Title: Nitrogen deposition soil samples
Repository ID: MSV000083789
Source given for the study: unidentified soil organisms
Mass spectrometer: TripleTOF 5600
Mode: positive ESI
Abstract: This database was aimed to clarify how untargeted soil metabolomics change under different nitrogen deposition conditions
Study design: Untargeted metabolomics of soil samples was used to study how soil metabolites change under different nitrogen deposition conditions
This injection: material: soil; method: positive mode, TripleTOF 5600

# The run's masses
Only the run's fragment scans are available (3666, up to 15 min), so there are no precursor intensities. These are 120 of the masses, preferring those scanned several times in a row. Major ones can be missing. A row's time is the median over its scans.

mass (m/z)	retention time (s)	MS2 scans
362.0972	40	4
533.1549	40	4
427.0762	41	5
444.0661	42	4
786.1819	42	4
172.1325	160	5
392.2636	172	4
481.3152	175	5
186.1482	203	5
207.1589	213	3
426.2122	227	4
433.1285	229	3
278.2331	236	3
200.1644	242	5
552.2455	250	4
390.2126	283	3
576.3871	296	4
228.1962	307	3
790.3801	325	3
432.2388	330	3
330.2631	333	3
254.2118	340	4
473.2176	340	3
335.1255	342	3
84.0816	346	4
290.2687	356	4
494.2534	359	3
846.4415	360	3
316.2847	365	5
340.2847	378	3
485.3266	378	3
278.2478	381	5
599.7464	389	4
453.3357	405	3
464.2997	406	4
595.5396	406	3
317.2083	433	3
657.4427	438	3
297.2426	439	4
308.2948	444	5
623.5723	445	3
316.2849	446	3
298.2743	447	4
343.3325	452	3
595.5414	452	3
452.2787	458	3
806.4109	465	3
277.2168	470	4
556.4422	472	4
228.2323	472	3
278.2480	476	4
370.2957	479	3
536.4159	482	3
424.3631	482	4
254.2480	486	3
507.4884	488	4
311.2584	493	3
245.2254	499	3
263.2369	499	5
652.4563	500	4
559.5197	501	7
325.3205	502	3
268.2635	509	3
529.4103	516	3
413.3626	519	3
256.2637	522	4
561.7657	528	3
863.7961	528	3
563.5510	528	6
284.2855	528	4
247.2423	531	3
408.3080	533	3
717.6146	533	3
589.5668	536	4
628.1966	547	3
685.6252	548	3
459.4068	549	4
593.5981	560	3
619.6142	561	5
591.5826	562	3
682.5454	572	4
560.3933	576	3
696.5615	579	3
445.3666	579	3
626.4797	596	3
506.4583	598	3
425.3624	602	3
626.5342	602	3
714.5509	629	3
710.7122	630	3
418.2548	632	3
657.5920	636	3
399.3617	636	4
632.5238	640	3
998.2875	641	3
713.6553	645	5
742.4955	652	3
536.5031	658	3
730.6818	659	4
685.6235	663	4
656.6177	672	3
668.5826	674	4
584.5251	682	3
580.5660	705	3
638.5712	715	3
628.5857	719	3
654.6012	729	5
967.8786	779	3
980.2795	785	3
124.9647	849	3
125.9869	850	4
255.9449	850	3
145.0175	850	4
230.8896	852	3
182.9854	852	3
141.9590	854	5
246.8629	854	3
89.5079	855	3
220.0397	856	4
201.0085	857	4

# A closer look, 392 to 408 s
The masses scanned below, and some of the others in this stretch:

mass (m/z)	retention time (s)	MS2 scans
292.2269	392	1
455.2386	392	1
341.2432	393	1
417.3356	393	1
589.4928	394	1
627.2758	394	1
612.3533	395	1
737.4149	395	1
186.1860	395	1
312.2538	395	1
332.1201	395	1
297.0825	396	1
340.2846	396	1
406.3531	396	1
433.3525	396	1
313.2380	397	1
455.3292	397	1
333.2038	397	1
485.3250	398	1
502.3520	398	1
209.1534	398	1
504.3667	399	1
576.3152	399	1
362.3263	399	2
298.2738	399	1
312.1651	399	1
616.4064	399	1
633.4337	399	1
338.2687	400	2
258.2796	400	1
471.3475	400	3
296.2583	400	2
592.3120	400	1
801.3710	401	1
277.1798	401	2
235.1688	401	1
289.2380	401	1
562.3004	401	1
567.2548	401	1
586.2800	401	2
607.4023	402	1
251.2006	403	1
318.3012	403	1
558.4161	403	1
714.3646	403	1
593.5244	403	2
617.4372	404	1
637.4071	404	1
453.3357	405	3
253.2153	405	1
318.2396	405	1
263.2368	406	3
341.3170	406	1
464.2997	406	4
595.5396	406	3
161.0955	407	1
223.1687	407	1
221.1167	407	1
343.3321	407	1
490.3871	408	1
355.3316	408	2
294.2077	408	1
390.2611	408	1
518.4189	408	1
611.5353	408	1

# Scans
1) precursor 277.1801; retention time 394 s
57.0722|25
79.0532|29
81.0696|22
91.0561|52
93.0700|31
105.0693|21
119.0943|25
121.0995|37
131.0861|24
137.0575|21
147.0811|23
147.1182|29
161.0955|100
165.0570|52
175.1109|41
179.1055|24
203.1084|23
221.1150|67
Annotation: The ion is C17H25O3+.

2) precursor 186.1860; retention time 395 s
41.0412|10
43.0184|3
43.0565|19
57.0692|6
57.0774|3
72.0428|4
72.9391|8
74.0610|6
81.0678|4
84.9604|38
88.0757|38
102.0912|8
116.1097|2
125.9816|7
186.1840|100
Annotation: The ion is C11H24NO+.

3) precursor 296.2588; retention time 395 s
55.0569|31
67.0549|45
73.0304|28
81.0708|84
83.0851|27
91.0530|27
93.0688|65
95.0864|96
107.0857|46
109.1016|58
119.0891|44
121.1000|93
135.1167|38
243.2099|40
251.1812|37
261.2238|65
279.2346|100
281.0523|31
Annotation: The ion is C18H34NO2+.

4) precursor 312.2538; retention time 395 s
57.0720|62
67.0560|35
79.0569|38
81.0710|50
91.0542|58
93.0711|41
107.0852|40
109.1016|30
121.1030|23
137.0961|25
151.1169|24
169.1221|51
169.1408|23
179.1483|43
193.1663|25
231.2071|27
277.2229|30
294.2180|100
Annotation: Ion formula probably C18H34NO3+.

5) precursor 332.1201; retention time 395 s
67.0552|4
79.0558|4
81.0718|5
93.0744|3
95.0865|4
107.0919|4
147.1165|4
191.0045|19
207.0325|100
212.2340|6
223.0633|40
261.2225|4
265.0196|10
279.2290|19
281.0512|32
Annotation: Likely siloxane background ion.

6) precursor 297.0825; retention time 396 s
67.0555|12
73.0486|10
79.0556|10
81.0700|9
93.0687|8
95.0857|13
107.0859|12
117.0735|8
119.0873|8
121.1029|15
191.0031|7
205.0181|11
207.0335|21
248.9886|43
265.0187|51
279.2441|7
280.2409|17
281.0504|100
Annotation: Likely siloxane background ion.

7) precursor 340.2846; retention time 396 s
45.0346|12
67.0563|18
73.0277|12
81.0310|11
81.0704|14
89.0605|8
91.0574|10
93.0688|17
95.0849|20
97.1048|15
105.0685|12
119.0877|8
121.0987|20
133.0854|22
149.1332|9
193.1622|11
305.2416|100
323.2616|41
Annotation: Ion formula probably C20H38NO3+. This scan alone may not settle the call. Some main peaks are unassigned, so the spectrum may be mixed.

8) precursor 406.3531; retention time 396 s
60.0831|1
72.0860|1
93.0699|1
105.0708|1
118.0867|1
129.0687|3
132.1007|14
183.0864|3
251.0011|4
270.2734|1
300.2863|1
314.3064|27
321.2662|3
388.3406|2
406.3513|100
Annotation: Ion formula probably C22H48NO5+.
Annotated peaks:
  406.3513 C22H48NO5+ (precursor)
  388.3406 C22H46NO4+ loss of H2O
  314.3064 C19H40NO2+ loss of C3H8O3
  132.1007 C6H14NO2+
  129.0687 C10H9+
  118.0867 C5H12NO2+
  93.0699 C7H9+

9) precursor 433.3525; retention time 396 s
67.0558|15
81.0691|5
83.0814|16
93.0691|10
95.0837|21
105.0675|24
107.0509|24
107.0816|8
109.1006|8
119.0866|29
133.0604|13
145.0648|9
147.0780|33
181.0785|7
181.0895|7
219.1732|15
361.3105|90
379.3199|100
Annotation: C24H49O6+; most likely C24H48O6 as [M+H]+. No structure assigned. Class: Fatty Acyls. This scan alone may not settle the call.
Annotated peaks:
  379.3199 C24H43O3+ loss of 3 H2O
  361.3105 C24H41O2+
  219.1732 C15H23O+
  145.0648 C10H9O+
  119.0866 C9H11+
  109.1006 C8H13+
  93.0691 C7H9+
  81.0691 C6H9+
Ranked candidates for C24H48O6 [M+H]+:
  Tetrasclerol F, CCCCCCCCCC(O)C(O)CCC(O)C(O)CCCCCCCCC(=O)O, p=0.11
  not listed, p=0.89

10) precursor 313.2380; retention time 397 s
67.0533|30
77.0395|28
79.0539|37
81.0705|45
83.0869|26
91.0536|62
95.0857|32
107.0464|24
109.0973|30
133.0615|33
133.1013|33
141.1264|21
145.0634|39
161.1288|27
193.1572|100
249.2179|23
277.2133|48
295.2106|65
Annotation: Tentatively the lipid FA 18:2;O2 (C18H32O4, [M+H]+).
Annotated peaks:
  193.1572 C13H21O+
  141.1264 C9H17O+
  133.1013 C10H13+
  95.0857 C7H11+
  91.0536 C7H7+
  81.0705 C6H9+
  79.0539 C6H7+
  77.0395 C6H5+
  67.0533 C5H7+

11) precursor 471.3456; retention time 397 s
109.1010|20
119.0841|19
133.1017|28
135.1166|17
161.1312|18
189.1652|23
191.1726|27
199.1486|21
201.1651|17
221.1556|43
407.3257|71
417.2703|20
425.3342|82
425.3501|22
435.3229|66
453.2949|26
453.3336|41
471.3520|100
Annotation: Precursor loses H2O to 453.3336, 2 H2O to 435.3229. By mass alone: 135.1166 C10H15+, 133.1017 C10H13+, 109.1010 C8H13+. No formula scored well. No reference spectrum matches.

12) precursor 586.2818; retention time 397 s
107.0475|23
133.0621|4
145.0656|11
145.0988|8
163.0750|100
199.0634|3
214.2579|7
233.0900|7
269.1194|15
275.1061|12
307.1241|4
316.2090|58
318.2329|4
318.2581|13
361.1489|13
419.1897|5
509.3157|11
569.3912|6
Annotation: Tentatively OC(COc1ccc(Cc2ccc(OCC3CO3)cc2)cc1)COc1ccc(Cc2ccc(OCC3CO3)cc2)cc1 (C35H36O7, [M+NH4]+). This scan alone may not settle the call.
Annotated peaks:
  361.1489 C26H19NO+•
  275.1061 C19H15O2+
  269.1194 C20H15N+•
  163.0750 C10H11O2+
  145.0656 C10H9O+
Ranked candidates for C35H36O7 [M+NH4]+:
  OC(COc1ccc(Cc2ccc(OCC3CO3)cc2)cc1)COc1ccc(Cc2ccc(OCC3CO3)cc2)cc1, p=0.59
  not listed, p=0.41

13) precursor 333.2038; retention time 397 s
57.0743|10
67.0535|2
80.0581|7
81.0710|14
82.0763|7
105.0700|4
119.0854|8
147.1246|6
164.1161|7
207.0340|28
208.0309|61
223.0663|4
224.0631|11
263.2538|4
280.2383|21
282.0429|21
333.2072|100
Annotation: By mass alone: 147.1246 C5H15N4O+, 119.0854 C9H11+, 105.0700 C8H9+, 81.0710 C6H9+. No formula scored well. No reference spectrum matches.

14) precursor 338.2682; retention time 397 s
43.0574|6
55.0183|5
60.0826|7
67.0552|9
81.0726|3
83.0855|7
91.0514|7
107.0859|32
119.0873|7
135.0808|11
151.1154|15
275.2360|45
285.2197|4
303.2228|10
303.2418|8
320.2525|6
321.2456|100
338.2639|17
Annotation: The ion is C20H36NO3+.

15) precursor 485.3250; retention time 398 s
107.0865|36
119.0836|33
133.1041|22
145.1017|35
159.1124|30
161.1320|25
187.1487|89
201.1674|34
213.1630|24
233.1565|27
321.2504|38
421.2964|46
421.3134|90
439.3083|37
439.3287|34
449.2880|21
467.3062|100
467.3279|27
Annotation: Ion formula probably C30H45O5+. Some main peaks are unassigned, so the spectrum may be mixed.

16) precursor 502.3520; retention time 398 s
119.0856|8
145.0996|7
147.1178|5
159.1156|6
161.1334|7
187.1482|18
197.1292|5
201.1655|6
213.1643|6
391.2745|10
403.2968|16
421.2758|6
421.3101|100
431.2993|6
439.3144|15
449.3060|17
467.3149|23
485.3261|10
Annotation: Ion formula probably C30H48NO5+.
Annotated peaks:
  485.3261 C30H45O5+ loss of NH3
  467.3149 C30H43O4+ loss of H2O + NH3
  449.3060 C30H41O3+ loss of 2 H2O + NH3
  421.3101 C29H41O2+
  421.2758 C28H37O3+
  403.2968 C29H39O+
  213.1643 C16H21+
  187.1482 C14H19+
  161.1334 C12H17+
  159.1156 C12H15+
  147.1178 C11H15+
  119.0856 C9H11+
Ranked candidates for C30H44O5 [M+NH4]+:
  Propapyriogenin A2, CC1(C)CC2C3=CC(O)C4C5(C)CCC(=O)C(C)(C)C5CCC4(C)C3(C)CCC2(C(=O)O)CC1=O, p=0.18
  not listed, p=0.82

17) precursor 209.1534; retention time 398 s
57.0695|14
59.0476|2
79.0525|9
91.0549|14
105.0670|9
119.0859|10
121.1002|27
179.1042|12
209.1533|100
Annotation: C13H21O2+; most likely C13H20O2 as [M+H]+. No structure assigned.
Annotated peaks:
  209.1533 C13H21O2+ (precursor)
  121.1002 C9H13+ loss of C4H8O2
  119.0859 C9H11+ loss of C4H10O2
  91.0549 C7H7+
  57.0695 C4H9+

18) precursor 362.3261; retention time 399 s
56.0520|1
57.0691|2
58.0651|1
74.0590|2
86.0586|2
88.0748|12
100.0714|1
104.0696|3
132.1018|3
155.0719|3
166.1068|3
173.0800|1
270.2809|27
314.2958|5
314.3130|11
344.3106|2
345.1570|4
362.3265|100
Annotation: The ion is C20H44NO4+.
Annotated peaks:
  362.3265 C20H44NO4+ (precursor)
  270.2809 C17H36NO+ loss of C3H8O3
  166.1068 C6H16NO4+
  132.1018 C6H14NO2+
  104.0696 C4H10NO2+
  88.0748 C4H10NO+
  74.0590 C3H8NO+
  58.0651 C3H8N+
  57.0691 C4H9+

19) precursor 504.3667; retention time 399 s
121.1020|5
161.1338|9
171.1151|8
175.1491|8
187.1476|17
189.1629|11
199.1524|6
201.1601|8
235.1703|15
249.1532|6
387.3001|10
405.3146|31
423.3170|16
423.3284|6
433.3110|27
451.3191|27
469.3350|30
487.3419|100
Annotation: C30H50NO5+; most likely C30H46O5 as [M+NH4]+. No structure assigned.
Annotated peaks:
  487.3419 C30H47O5+ loss of NH3
  451.3191 C30H43O3+ loss of 2 H2O + NH3
  433.3110 C30H41O2+
  423.3284 C29H43O2+
  405.3146 C29H41O+
  235.1703 C15H23O2+
  189.1629 C14H21+
  187.1476 C14H19+
  175.1491 C13H19+
  121.1020 C9H13+

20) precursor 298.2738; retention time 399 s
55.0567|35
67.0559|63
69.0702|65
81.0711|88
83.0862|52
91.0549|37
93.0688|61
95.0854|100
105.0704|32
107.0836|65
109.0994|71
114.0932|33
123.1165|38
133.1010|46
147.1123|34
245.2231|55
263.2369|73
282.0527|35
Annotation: The ion is C18H36NO2+.
Annotated peaks:
  263.2369 C18H31O+ loss of H2O + NH3
  133.1010 C10H13+
  123.1165 C9H15+
  105.0704 C8H9+
  95.0854 C7H11+
  93.0688 C7H9+
  91.0549 C7H7+
  83.0862 C6H11+
  69.0702 C5H9+

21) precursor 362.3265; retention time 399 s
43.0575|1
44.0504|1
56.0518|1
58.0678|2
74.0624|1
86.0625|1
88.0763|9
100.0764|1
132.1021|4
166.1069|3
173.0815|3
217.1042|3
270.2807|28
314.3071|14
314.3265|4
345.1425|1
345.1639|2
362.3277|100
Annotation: The ion is C20H44NO4+. Class: Organonitrogen compounds.
Annotated peaks:
  362.3277 C20H44NO4+ (precursor)
  314.3071 C19H40NO2+ loss of CH4O2
  270.2807 C17H36NO+ loss of C3H8O3
  166.1069 C6H16NO4+
  132.1021 C6H14NO2+
  100.0764 C5H10NO+
  88.0763 C4H10NO+
  44.0504 C2H6N+
Ranked candidates for C20H43NO4 [M+H]+:
  3-[2,3-dihydroxypropyl(tetradecyl)amino]propane-1,2-diol, CCCCCCCCCCCCCCN(CC(O)CO)CC(O)CO, p=0.23
  not listed, p=0.77

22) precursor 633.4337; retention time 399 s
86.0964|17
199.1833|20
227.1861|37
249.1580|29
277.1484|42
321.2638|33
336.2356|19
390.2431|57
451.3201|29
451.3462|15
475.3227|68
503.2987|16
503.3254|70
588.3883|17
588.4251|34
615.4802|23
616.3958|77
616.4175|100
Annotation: Ion formula probably C33H57N6O6+. This ion alone may not settle the call.
Annotated peaks:
  588.3883 C32H52N4O6+•
  503.2987 C25H39N6O5+
  390.2431 C23H34O5+•
  227.1861 C11H23N4O+
  86.0964 C5H12N+

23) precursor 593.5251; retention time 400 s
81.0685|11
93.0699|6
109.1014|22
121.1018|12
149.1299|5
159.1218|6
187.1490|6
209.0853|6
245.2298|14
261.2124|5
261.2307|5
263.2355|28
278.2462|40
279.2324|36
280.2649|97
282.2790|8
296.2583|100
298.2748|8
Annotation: Candidate ion formulas, none certain: C36H69N2O4+ 0.53. Assuming C36H69N2O4+: fragments: 298.2748 C18H36NO2+, 296.2583 C18H34NO2+, 282.2790 C18H36NO+, 280.2649 C18H34NO+, 279.2324 C18H31O2+, 278.2462 C18H32NO+, 263.2355 C18H31O+, 187.1490 C14H19+, 121.1018 C9H13+, 109.1014 C8H13+, 93.0699 C7H9+. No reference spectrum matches.

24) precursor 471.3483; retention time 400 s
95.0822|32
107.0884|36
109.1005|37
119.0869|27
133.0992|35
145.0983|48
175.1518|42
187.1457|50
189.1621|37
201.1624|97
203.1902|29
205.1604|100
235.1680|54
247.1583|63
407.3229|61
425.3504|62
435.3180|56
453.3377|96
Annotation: The ion is C30H47O4+. Some main peaks are unassigned, so the spectrum may be mixed.

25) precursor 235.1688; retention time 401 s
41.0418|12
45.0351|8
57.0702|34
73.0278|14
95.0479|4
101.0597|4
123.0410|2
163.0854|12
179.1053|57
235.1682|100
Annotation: The ion is C15H23O2+.
Annotated peaks:
  235.1682 C15H23O2+ (precursor)
  179.1053 C11H15O2+ loss of C4H8
  101.0597 C5H9O2+
  95.0479 C6H7O+
  73.0278 C3H5O2+
  57.0702 C4H9+
Ranked candidates for C15H22O2 [M+H]+:
  3,5-Ditert-butyl-4-hydroxybenzaldehyde, CC(C)(C)c1cc(C=O)cc(C(C)(C)C)c1O, p=0.30
  3,5-Di-tert-butylsalicylaldehyde, CC(C)(C)c1cc(C=O)c(O)c(C(C)(C)C)c1, p=0.10
  not listed, p=0.60

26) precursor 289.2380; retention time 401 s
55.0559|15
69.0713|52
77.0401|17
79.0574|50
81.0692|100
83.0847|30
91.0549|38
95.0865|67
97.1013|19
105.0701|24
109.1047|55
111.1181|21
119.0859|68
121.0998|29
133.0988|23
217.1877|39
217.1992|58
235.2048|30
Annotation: Precursor loses 3 H2O to 235.2048. By mass alone: 97.1013 C7H13+, 83.0847 C6H11+. Candidate ion formulas, none certain: C16H33O4+ 0.48. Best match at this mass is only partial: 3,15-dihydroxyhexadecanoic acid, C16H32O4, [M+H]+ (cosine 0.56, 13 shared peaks).

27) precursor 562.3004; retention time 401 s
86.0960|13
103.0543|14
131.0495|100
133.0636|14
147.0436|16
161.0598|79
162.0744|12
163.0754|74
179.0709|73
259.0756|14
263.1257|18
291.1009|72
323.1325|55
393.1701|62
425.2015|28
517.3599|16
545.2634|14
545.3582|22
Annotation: The ion is C30H44NO9+.
Annotated peaks:
  425.2015 C21H31NO8+•
  323.1325 C13H23O9+
  291.1009 C19H15O3+
  259.0756 C18H11O2+
  179.0709 C10H11O3+
  163.0754 C10H11O2+
  161.0598 C10H9O2+
  147.0436 C9H7O2+
  133.0636 C9H9O+
  131.0495 C9H7O+
  103.0543 C8H7+

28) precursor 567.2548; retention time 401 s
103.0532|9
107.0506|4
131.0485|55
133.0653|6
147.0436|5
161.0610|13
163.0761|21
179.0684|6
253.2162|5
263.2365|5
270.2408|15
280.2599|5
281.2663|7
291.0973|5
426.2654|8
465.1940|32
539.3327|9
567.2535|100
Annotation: Tentatively COc1cc(C(O)C(COC(=O)CC(C)C)Oc2ccc(C=CCOC(=O)CC(C)C)cc2OC)ccc1O (C30H40O9, [M+Na]+). Class: Phenols.
Annotated peaks:
  567.2535 C30H40NaO9+ (precursor)
  465.1940 C27H29O7+
  291.0973 C17H16NaO3+
  253.2162 C16H29O2+
  179.0684 C8H12NaO3+
  163.0761 C10H11O2+
  147.0436 C9H7O2+
  133.0653 C9H9O+
  131.0485 C9H7O+
  103.0532 C8H7+
Ranked candidates for C30H40O9 [M+Na]+:
  COc1cc(C(O)C(COC(=O)CC(C)C)Oc2ccc(C=CCOC(=O)CC(C)C)cc2OC)ccc1O, p=0.62
  not listed, p=0.38

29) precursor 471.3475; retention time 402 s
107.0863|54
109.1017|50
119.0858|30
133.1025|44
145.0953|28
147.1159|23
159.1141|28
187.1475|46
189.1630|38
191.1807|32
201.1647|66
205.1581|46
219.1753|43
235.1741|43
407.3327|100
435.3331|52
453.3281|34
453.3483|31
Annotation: The ion is C30H47O4+. Class: Prenol lipids.
Annotated peaks:
  407.3327 C29H43O+ loss of CH2O2 + H2O
  219.1753 C15H23O+
  205.1581 C14H21O+
  201.1647 C15H21+
  191.1807 C14H23+
  189.1630 C14H21+
  187.1475 C14H19+
  147.1159 C11H15+
  119.0858 C9H11+
  109.1017 C8H13+
  107.0863 C8H11+

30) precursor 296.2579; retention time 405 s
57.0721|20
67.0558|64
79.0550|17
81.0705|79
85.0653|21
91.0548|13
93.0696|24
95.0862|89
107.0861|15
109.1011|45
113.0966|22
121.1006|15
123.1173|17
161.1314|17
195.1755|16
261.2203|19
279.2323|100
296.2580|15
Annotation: The ion is C18H34NO2+.
Annotated peaks:
  296.2580 C18H34NO2+ (precursor)
  279.2323 C18H31O2+ loss of NH3
  261.2203 C18H29O+ loss of H2O + NH3
  195.1755 C13H23O+
  161.1314 C12H17+
  123.1173 C9H15+
  121.1006 C9H13+
  113.0966 C7H13O+
  109.1011 C8H13+
  107.0861 C8H11+
  95.0862 C7H11+
  93.0696 C7H9+
  91.0548 C7H7+
  85.0653 C5H9O+
  81.0705 C6H9+
  79.0550 C6H7+

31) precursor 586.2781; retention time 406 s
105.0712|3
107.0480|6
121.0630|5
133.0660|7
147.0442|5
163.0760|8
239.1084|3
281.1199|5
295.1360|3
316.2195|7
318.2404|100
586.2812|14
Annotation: Ion formula probably C35H40NO7+. This scan alone may not settle the call.

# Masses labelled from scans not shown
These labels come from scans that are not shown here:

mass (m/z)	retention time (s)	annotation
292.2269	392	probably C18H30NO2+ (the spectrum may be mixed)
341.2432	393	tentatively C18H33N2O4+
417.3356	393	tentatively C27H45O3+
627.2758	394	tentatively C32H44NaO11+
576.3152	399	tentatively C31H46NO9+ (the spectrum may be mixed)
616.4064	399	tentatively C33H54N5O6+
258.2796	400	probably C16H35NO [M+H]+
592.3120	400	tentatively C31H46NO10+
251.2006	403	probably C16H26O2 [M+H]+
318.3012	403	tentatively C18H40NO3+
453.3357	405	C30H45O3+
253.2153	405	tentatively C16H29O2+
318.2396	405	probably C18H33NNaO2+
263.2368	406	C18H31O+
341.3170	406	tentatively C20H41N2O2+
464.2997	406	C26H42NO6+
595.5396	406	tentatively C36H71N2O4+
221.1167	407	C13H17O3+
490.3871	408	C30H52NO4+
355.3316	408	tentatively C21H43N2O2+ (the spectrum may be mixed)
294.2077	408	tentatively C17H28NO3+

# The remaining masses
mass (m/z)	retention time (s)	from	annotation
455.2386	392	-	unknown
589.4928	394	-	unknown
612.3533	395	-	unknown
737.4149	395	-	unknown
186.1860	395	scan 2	probably C11H24NO+
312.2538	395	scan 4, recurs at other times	tentatively C18H34NO3+ (perhaps background, or a peak's tail)
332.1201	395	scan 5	probably a siloxane background ion
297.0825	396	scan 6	probably a siloxane background ion
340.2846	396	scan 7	tentatively C20H38NO3+ (the spectrum may be mixed)
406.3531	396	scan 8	tentatively C22H48NO5+
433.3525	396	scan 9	probably C24H48O6 [M+H]+
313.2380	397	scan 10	tentatively FA 18:2;O2, C18H32O4 [M+H]+
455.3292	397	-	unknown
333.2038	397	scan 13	unknown
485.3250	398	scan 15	tentatively C30H45O5+ (the spectrum may be mixed)
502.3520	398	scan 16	tentatively C30H48NO5+
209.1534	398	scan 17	probably C13H20O2 [M+H]+
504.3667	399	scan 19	probably C30H46O5 [M+NH4]+
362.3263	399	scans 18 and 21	C20H44NO4+
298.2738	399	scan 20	C18H36NO2+
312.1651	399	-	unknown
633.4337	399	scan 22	tentatively C33H57N6O6+
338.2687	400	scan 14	probably C20H36NO3+
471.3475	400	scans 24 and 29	probably C30H47O4+ (the spectrum may be mixed)
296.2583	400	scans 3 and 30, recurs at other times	probably C18H34NO2+ (perhaps background, or a peak's tail)
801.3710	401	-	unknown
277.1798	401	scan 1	probably C17H25O3+
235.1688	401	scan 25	C15H23O2+
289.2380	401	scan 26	unknown
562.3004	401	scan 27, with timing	probably [M+NH4]+ of the molecule that gives 567.2548 (C30H40O9)
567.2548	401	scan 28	tentatively COc1cc(C(O)C(COC(=O)CC(C)C)Oc2ccc(C=CCOC(=O)CC(C)C)cc2OC)ccc1O, C30H40O9 [M+Na]+
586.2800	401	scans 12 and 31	tentatively OC(COc1ccc(Cc2ccc(OCC3CO3)cc2)cc1)COc1ccc(Cc2ccc(OCC3CO3)cc2)cc1, C35H36O7 [M+NH4]+
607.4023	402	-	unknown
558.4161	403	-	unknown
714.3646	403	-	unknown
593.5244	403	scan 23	unknown
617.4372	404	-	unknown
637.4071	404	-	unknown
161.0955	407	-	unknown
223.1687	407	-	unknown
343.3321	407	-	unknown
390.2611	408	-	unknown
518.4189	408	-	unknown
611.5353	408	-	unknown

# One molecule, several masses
- At 401 s, 2 masses probably come from one molecule, tentatively COc1cc(C(O)C(COC(=O)CC(C)C)Oc2ccc(C=CCOC(=O)CC(C)C)cc2OC)ccc1O (C30H40O9): 567.2548 [M+Na]+ and 562.3004 [M+NH4]+.